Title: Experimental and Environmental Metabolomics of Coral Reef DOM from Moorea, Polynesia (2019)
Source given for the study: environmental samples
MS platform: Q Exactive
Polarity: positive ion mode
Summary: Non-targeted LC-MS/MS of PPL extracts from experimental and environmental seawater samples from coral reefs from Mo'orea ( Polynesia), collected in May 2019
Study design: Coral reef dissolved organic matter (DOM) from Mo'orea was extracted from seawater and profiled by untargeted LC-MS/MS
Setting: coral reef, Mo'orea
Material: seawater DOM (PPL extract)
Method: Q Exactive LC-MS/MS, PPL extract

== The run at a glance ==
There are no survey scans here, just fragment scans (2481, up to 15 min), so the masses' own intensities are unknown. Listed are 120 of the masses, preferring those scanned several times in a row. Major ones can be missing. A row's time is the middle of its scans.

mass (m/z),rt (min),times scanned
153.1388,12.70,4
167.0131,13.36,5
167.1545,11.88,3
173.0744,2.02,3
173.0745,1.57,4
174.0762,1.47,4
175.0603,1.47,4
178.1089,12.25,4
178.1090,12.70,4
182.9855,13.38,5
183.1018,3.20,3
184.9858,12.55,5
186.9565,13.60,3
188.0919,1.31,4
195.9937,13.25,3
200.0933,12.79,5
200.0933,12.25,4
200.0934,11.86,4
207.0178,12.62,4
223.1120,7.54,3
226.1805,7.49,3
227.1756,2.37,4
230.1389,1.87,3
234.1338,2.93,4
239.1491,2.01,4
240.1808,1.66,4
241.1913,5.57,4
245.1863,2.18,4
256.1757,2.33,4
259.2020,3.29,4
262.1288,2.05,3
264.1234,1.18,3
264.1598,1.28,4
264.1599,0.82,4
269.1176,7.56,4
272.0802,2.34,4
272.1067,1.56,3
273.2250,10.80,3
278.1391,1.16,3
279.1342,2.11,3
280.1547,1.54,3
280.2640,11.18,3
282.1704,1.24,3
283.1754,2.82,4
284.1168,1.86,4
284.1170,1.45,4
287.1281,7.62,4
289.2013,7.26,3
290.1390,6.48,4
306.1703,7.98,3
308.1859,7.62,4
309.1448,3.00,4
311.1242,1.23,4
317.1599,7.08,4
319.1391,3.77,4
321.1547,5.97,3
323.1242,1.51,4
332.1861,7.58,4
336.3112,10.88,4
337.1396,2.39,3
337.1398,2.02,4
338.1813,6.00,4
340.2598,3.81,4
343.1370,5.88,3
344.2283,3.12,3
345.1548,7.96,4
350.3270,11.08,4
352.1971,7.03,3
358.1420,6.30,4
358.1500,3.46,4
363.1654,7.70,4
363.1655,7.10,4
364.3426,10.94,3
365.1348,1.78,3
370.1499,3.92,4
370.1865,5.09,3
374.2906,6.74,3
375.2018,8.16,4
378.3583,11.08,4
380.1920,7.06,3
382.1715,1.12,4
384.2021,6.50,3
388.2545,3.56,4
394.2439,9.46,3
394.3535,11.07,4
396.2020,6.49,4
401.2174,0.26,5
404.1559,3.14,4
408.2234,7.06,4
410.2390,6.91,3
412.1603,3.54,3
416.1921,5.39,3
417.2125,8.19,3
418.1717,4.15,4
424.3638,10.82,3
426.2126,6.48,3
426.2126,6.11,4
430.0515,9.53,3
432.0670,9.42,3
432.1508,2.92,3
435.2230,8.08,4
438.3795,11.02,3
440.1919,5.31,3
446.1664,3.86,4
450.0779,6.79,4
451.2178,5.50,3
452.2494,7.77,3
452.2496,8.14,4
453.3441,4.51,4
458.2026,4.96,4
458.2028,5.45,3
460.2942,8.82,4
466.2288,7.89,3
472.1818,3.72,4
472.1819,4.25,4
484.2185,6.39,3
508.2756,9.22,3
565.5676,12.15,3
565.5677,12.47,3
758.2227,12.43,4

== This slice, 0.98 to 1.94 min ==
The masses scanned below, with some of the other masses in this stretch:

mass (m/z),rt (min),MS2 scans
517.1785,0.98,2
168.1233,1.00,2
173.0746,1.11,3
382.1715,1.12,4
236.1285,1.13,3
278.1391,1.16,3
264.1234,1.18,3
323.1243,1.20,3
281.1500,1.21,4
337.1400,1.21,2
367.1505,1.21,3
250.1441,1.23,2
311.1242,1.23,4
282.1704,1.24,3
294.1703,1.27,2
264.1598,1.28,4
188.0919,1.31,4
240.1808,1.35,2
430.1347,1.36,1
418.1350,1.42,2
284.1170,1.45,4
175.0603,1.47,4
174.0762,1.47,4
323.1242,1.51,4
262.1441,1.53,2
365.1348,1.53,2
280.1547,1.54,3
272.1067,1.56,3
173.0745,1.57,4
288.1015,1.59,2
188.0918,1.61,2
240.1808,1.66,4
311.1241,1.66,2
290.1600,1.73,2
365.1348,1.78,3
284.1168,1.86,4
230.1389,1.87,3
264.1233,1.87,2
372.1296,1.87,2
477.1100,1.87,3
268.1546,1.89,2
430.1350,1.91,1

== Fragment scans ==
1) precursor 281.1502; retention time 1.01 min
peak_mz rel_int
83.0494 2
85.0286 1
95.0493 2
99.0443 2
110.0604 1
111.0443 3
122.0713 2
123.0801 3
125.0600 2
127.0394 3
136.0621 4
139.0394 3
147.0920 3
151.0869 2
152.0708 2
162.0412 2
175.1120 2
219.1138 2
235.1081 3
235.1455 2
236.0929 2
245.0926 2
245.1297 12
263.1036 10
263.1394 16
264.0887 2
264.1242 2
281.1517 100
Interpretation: Mass differences fit NH3 to 264.1242, H2O to 263.1394, 2 H2O to 245.1297, C2H6O to 235.1081. Fragments with one fitting formula: 152.0708 C8H10NO2+, 151.0869 C8H11N2O+, 147.0920 C9H11N2+, 139.0394 C7H7O3+, 136.0621 C5H6N5+, 127.0394 C6H7O3+, 125.0600 C7H9O2+, 122.0713 C6H8N3+, 111.0443 C6H7O2+, 110.0604 C6H8NO+, 99.0443 C5H7O2+, 95.0493 C6H7O+, 85.0286 C4H5O2+, 83.0494 C5H7O+.

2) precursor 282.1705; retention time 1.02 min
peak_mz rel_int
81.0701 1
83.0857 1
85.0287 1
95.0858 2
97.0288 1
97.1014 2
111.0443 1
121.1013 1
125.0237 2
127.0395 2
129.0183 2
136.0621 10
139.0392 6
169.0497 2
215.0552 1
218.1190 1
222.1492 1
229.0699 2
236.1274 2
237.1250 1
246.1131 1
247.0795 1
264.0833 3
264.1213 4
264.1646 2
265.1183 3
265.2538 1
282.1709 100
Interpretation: Ion formula probably C15H24NO4+. A better scan would help confirm this.

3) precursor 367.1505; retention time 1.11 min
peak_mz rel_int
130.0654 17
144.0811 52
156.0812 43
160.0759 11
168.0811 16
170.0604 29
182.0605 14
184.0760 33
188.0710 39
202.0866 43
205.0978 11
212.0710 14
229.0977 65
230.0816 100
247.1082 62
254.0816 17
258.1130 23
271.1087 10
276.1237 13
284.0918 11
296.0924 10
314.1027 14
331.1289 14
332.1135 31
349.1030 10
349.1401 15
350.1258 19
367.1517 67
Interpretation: Mass differences fit H2O to 349.1401, H2O + NH3 to 332.1135, 2 H2O to 331.1289, C6H10O5 to 205.0978. Ranked ion formulas (unconfirmed): C17H23N2O7+, score 0.94. Top candidate: [M+H]+ of C17H22N2O7. Under C17H23N2O7+: assigned product ions: 349.1401 C17H21N2O6+, 332.1135 C17H18NO6+, 331.1289 C17H19N2O5+, 314.1027 C17H16NO5+, 296.0924 C17H14NO4+, 284.0918 C16H14NO4+, 276.1237 C15H18NO4+, 271.1087 C15H15N2O3+, 258.1130 C15H16NO3+, 254.0816 C15H12NO3+, 247.1082 C13H15N2O3+, 230.0816 C13H12NO3+, 229.0977 C13H13N2O2+, 205.0978 C11H13N2O2+, 202.0866 C12H12NO2+, 188.0710 C11H10NO2+, 184.0760 C12H10NO+, 182.0605 C12H8NO+, 170.0604 C11H8NO+, 168.0811 C12H10N+, 160.0759 C10H10NO+, 156.0812 C11H10N+, 144.0811 C10H10N+, 130.0654 C9H8N+.

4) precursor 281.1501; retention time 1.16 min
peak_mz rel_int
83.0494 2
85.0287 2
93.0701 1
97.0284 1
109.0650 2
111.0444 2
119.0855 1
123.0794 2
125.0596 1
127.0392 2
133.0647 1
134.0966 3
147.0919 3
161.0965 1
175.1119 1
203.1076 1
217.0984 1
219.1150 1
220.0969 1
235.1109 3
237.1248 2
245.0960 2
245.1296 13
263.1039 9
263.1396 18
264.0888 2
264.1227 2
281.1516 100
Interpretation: Ion formula probably C14H21N2O4+.
Peak assignments:
281.1516 = C14H21N2O4+ precursor
264.1227 = C14H18NO4+ loss of NH3
263.1396 = C14H19N2O3+ loss of H2O
245.1296 = C14H17N2O2+ loss of 2 H2O
220.0969 = C12H14NO3+ loss of C2H7NO
217.0984 = C12H13N2O2+
203.1076 = C13H15O2+ loss of CH6N2O2
175.1119 = C12H15O+
161.0965 = C11H13O+
147.0919 = C9H11N2+
134.0966 = C9H12N+
133.0647 = C9H9O+
127.0392 = C6H7O3+
125.0596 = C7H9O2+
119.0855 = C9H11+
111.0444 = C6H7O2+
109.0650 = C7H9O+
97.0284 = C5H5O2+
93.0701 = C7H9+
85.0287 = C4H5O2+
83.0494 = C5H7O+

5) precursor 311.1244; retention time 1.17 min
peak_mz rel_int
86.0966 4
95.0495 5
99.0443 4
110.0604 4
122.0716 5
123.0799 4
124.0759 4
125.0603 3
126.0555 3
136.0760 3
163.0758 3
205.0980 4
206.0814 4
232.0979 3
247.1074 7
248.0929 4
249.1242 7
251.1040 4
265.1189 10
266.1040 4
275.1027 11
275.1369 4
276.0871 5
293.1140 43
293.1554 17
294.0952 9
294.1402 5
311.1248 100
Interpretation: C14H19N2O6+; most likely C14H18N2O6 as [M+H]+. No structure assigned.
Peak assignments:
311.1248 = C14H19N2O6+ precursor
293.1140 = C14H17N2O5+ loss of H2O
276.0871 = C14H14NO5+ loss of H2O + NH3
275.1027 = C14H15N2O4+ loss of 2 H2O
265.1189 = C13H17N2O4+ loss of CH2O2
251.1040 = C12H15N2O4+ loss of C2H4O2
249.1242 = C13H17N2O3+ loss of CH2O3
248.0929 = C13H14NO4+ loss of CH5NO2
247.1074 = C13H15N2O3+ loss of CH2O2 + H2O
232.0979 = C13H14NO3+ loss of CH5NO3
206.0814 = C11H12NO3+
205.0980 = C11H13N2O2+
163.0758 = C10H11O2+
136.0760 = C8H10NO+
126.0555 = C6H8NO2+
125.0603 = C7H9O2+
124.0759 = C7H10NO+
123.0799 = C8H11O+
110.0604 = C6H8NO+
99.0443 = C5H7O2+
95.0495 = C6H7O+
86.0966 = C5H12N+

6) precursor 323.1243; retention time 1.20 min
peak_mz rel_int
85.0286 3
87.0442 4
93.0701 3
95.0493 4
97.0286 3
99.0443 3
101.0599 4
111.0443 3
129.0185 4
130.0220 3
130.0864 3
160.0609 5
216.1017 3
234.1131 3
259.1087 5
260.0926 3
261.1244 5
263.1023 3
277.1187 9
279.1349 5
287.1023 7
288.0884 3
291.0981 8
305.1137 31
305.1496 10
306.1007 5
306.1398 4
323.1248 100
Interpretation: C15H19N2O6+; most likely C15H18N2O6 as [M+H]+. No structure assigned.
Peak assignments:
323.1248 = C15H19N2O6+ precursor
305.1137 = C15H17N2O5+ loss of H2O
291.0981 = C14H15N2O5+ loss of CH4O
287.1023 = C15H15N2O4+ loss of 2 H2O
279.1349 = C14H19N2O4+ loss of CO2
277.1187 = C14H17N2O4+ loss of CH2O2
263.1023 = C13H15N2O4+ loss of C2H4O2
261.1244 = C14H17N2O3+ loss of CH2O3
260.0926 = C14H14NO4+ loss of CH5NO2
259.1087 = C14H15N2O3+ loss of CH2O2 + H2O
234.1131 = C13H16NO3+ loss of C2H3NO3
216.1017 = C13H14NO2+
160.0609 = C6H10NO4+
130.0864 = C6H12NO2+
129.0185 = C5H5O4+
111.0443 = C6H7O2+
101.0599 = C5H9O2+
99.0443 = C5H7O2+
97.0286 = C5H5O2+
95.0493 = C6H7O+
93.0701 = C7H9+
87.0442 = C4H7O2+
85.0286 = C4H5O2+

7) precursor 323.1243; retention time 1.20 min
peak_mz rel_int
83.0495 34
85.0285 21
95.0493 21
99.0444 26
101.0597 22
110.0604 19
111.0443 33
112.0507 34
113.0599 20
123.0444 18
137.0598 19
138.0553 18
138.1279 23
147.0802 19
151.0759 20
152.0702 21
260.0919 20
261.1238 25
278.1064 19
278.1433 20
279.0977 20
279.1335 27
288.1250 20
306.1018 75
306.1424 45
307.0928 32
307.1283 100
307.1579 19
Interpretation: Ion formula probably C15H19N2O6+. A better scan would help confirm this.
Peak assignments:
307.0928 = C14H15N2O6+ loss of CH4
279.1335 = C14H19N2O4+ loss of CO2
279.0977 = C13H15N2O5+ loss of C2H4O
261.1238 = C14H17N2O3+ loss of CH2O3
260.0919 = C14H14NO4+ loss of CH5NO2
152.0702 = C8H10NO2+
151.0759 = C9H11O2+
147.0802 = C10H11O+
138.1279 = C9H16N+
138.0553 = C7H8NO2+
137.0598 = C8H9O2+
123.0444 = C7H7O2+
113.0599 = C6H9O2+
111.0443 = C6H7O2+
110.0604 = C6H8NO+
101.0597 = C5H9O2+
99.0444 = C5H7O2+
95.0493 = C6H7O+
85.0285 = C4H5O2+
83.0495 = C5H7O+

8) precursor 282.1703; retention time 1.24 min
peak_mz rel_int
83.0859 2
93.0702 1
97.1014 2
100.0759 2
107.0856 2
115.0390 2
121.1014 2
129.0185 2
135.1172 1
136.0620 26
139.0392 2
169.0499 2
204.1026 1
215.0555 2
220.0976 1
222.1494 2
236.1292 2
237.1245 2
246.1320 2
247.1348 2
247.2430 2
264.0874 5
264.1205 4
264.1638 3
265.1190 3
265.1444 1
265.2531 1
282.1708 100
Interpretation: Ion formula probably C15H24NO4+.

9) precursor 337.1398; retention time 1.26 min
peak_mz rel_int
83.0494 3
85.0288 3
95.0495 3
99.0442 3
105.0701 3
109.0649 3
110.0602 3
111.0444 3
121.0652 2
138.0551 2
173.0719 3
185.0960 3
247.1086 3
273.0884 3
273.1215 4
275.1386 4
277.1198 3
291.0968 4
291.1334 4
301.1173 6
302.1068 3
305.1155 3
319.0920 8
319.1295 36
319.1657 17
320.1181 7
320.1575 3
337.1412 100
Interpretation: Composition C16H21N2O6+; not identified further. A better scan would help confirm this.
Peak assignments:
337.1412 = C16H21N2O6+ precursor
319.1295 = C16H19N2O5+ loss of H2O
291.1334 = C15H19N2O4+ loss of CH2O2
275.1386 = C15H19N2O3+ loss of CH2O3
273.1215 = C12H19NO6+•
247.1086 = C13H15N2O3+ loss of C3H6O3
185.0960 = C13H13O+
173.0719 = C10H9N2O+
138.0551 = C7H8NO2+
121.0652 = C8H9O+
111.0444 = C6H7O2+
110.0602 = C6H8NO+
109.0649 = C7H9O+
105.0701 = C8H9+
99.0442 = C5H7O2+
95.0495 = C6H7O+
85.0288 = C4H5O2+
83.0494 = C5H7O+

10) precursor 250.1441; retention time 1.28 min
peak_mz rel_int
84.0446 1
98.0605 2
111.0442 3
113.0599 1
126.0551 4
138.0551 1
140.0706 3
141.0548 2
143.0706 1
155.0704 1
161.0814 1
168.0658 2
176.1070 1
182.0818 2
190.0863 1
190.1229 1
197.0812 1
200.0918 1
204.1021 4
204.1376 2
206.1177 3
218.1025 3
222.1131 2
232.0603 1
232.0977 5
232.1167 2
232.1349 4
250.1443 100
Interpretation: Ion formula probably C14H20NO3+.
Peak assignments:
250.1443 = C14H20NO3+ precursor
222.1131 = C12H16NO3+ loss of C2H4
206.1177 = C12H16NO2+ loss of C2H4O
204.1021 = C12H14NO2+ loss of C2H6O
190.1229 = C12H16NO+ loss of C2H4O2
190.0863 = C11H12NO2+ loss of C3H8O
182.0818 = C9H12NO3+ loss of C5H8
176.1070 = C11H14NO+ loss of C3H6O2
168.0658 = C8H10NO3+ loss of C6H10
155.0704 = C8H11O3+ loss of C6H9N
143.0706 = C7H11O3+
141.0548 = C7H9O3+
140.0706 = C7H10NO2+
138.0551 = C7H8NO2+
126.0551 = C6H8NO2+
113.0599 = C6H9O2+
111.0442 = C6H7O2+
98.0605 = C5H8NO+
84.0446 = C4H6NO+

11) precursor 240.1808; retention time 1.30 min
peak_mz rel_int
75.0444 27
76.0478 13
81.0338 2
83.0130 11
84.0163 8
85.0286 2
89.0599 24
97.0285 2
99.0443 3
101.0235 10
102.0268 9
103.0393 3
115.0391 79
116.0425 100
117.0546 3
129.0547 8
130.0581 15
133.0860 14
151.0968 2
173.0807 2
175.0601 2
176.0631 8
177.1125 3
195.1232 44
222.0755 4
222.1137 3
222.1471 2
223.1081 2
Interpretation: C10H26NO5+; most likely C10H22O5 as [M+NH4]+. No structure assigned.
Peak assignments:
195.1232 = C8H19O5+ loss of C2H7N
129.0547 = C6H9O3+
115.0391 = C5H7O3+
101.0235 = C4H5O3+
89.0599 = C4H9O2+
83.0130 = C4H3O2+
75.0444 = C3H7O2+

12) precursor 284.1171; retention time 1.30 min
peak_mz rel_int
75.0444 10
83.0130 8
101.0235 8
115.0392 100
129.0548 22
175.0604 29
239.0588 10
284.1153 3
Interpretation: Ion formula probably C10H22NO6S+.
Peak assignments:
284.1153 = C10H22NO6S+ precursor
239.0588 = C8H15O6S+ loss of C2H7N
175.0604 = C7H11O5+
129.0548 = C6H9O3+
115.0392 = C5H7O3+
101.0235 = C4H5O3+
83.0130 = C4H3O2+
75.0444 = C3H7O2+

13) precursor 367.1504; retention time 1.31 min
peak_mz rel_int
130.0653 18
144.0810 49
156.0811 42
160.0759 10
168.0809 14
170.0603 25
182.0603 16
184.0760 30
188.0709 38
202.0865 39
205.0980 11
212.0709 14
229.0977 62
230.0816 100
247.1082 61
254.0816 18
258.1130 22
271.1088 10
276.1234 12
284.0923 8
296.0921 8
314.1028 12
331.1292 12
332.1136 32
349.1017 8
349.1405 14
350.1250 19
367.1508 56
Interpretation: Likely 1-beta-D-Glucopyranosyl-L-tryptophan, NC(Cc1cn(C2OC(CO)C(O)C(O)C2O)c2ccccc12)C(=O)O or a close isomer (C17H22N2O7, [M+H]+).
Peak assignments:
367.1508 = C17H23N2O7+ precursor
350.1250 = C17H20NO7+ loss of NH3
349.1405 = C17H21N2O6+ loss of H2O
332.1136 = C17H18NO6+ loss of H2O + NH3
331.1292 = C17H19N2O5+ loss of 2 H2O
314.1028 = C17H16NO5+ loss of 2 H2O + NH3
296.0921 = C17H14NO4+
284.0923 = C16H14NO4+
276.1234 = C15H18NO4+ loss of C2H5NO3
271.1088 = C15H15N2O3+
258.1130 = C15H16NO3+
254.0816 = C15H12NO3+
247.1082 = C13H15N2O3+
230.0816 = C13H12NO3+
229.0977 = C13H13N2O2+
205.0980 = C11H13N2O2+
202.0865 = C12H12NO2+
188.0709 = C11H10NO2+
184.0760 = C12H10NO+
182.0603 = C12H8NO+
170.0603 = C11H8NO+
168.0809 = C12H10N+
160.0759 = C10H10NO+
156.0811 = C11H10N+
144.0810 = C10H10N+
130.0653 = C9H8N+

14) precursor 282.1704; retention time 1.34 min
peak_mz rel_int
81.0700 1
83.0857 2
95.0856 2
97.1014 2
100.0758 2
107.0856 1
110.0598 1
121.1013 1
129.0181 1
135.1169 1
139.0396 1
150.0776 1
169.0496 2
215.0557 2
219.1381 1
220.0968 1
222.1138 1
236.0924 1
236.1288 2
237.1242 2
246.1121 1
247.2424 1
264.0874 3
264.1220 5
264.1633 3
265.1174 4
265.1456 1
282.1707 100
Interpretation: Composition C15H24NO4+; not identified further. A better scan would help confirm this.
Peak assignments:
282.1707 = C15H24NO4+ precursor
236.1288 = C13H18NO3+ loss of C2H6O
222.1138 = C12H16NO3+ loss of C3H8O
220.0968 = C12H14NO3+
219.1381 = C14H19O2+ loss of CH5NO2
169.0496 = C8H9O4+
139.0396 = C7H7O3+
135.1169 = C10H15+
129.0181 = C5H5O4+
121.1013 = C9H13+
110.0598 = C6H8NO+
107.0856 = C8H11+
100.0758 = C5H10NO+
97.1014 = C7H13+
95.0856 = C7H11+
83.0857 = C6H11+
81.0700 = C6H9+

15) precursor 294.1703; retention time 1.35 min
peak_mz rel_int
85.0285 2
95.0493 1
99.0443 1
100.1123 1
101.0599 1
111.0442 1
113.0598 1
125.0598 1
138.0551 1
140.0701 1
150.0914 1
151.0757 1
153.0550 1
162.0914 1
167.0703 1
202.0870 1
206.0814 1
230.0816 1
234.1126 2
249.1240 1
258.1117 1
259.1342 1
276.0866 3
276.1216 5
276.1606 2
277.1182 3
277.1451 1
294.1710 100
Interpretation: Ion formula probably C16H24NO4+.
Peak assignments:
294.1710 = C16H24NO4+ precursor
276.1606 = C16H22NO3+ loss of H2O
259.1342 = C16H19O3+ loss of H2O + NH3
234.1126 = C13H16NO3+ loss of C3H8O
206.0814 = C11H12NO3+ loss of C5H12O
167.0703 = C9H11O3+
162.0914 = C10H12NO+
153.0550 = C8H9O3+
151.0757 = C9H11O2+
150.0914 = C9H12NO+
140.0701 = C7H10NO2+
138.0551 = C7H8NO2+
125.0598 = C7H9O2+
113.0598 = C6H9O2+
111.0442 = C6H7O2+
101.0599 = C5H9O2+
100.1123 = C6H14N+
99.0443 = C5H7O2+
95.0493 = C6H7O+
85.0285 = C4H5O2+

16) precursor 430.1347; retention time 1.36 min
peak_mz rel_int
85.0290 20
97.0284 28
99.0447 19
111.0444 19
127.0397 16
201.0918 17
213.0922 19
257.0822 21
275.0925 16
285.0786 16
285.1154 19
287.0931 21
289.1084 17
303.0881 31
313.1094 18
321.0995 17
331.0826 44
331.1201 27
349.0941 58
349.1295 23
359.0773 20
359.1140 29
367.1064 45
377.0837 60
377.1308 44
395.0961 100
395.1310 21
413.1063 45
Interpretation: C18H24NO11+; most likely C18H20O11 as [M+NH4]+. No structure assigned.

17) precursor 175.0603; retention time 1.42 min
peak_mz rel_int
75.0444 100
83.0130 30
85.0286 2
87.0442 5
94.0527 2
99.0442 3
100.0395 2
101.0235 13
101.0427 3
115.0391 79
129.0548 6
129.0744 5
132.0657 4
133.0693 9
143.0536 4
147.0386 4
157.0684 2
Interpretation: Composition C7H11O5+; not identified further.
Peak assignments:
129.0548 = C6H9O3+ loss of CH2O2
115.0391 = C5H7O3+ loss of C2H4O2
101.0235 = C4H5O3+ loss of C3H6O2
87.0442 = C4H7O2+ loss of C3H4O3
83.0130 = C4H3O2+ loss of C3H8O3
75.0444 = C3H7O2+

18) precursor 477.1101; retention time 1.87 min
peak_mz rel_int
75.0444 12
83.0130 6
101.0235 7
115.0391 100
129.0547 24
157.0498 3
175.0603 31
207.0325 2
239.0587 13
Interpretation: Fragments with one fitting formula: 129.0547 C6H9O3+, 115.0391 C5H7O3+, 101.0235 C4H5O3+, 83.0130 C4H3O2+, 75.0444 C3H7O2+. Ranked ion formulas (unconfirmed): C16H21N4O13+, score 0.09.

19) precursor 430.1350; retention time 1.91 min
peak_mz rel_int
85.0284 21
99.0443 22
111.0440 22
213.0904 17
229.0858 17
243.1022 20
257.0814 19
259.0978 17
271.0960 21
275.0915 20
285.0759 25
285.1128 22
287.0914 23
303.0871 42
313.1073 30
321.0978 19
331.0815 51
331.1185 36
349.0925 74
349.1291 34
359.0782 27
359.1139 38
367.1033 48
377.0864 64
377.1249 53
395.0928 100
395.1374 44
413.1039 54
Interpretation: C18H24NO11+; most likely C18H20O11 as [M+NH4]+. No structure assigned.
Peak assignments:
377.0864 = C18H17O9+ loss of 2 H2O + NH3
367.1033 = C17H19O9+ loss of CH5NO2
349.0925 = C17H17O8+
331.0815 = C17H15O7+
321.0978 = C16H17O7+
303.0871 = C16H15O6+
287.0914 = C16H15O5+
285.1128 = C17H17O4+
285.0759 = C16H13O5+
275.0915 = C15H15O5+
271.0960 = C16H15O4+
259.0978 = C15H15O4+
257.0814 = C15H13O4+
243.1022 = C15H15O3+
229.0858 = C14H13O3+
213.0904 = C14H13O2+
111.0440 = C6H7O2+
99.0443 = C5H7O2+
85.0284 = C4H5O2+

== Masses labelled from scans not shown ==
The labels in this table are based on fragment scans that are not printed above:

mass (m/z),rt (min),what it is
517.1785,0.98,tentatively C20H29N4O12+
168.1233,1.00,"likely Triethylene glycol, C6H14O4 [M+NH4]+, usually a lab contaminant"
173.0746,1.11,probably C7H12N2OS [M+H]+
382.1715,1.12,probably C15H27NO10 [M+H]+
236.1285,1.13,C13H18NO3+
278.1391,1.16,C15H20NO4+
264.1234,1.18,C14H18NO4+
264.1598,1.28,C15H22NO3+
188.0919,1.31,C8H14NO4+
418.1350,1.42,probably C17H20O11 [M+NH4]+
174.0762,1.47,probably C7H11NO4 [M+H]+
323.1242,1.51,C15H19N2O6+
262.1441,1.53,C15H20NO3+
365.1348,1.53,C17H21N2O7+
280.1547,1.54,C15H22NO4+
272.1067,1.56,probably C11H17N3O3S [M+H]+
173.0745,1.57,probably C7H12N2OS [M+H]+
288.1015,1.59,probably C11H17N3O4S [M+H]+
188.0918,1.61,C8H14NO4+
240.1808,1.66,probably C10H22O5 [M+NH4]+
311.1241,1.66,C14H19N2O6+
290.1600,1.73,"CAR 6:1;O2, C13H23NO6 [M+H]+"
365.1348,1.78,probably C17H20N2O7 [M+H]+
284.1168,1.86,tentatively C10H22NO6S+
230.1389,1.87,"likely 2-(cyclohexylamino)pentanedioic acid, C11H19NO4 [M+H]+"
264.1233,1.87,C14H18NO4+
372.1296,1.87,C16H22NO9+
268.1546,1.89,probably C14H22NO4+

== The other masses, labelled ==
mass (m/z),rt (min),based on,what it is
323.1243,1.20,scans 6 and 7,probably C15H18N2O6 [M+H]+
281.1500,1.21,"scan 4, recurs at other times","tentatively C14H21N2O4+ (perhaps background, or a peak's tail)"
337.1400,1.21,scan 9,probably C16H21N2O6+
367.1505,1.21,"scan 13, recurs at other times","likely 1-beta-D-Glucopyranosyl-L-tryptophan or an isomer, C17H22N2O7 [M+H]+ (perhaps background, or a peak's tail)"
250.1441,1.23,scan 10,tentatively C14H20NO3+
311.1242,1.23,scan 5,probably C14H18N2O6 [M+H]+
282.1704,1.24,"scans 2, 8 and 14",tentatively C15H24NO4+
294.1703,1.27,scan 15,tentatively C16H24NO4+
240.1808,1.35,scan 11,probably C10H22O5 [M+NH4]+
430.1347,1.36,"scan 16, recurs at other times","probably C18H20O11 [M+NH4]+ (perhaps background, or a peak's tail)"
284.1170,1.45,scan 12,tentatively C10H22NO6S+
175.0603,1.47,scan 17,C7H11O5+
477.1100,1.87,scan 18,unlabelled
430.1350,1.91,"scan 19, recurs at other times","probably C18H20O11 [M+NH4]+ (perhaps background, or a peak's tail)"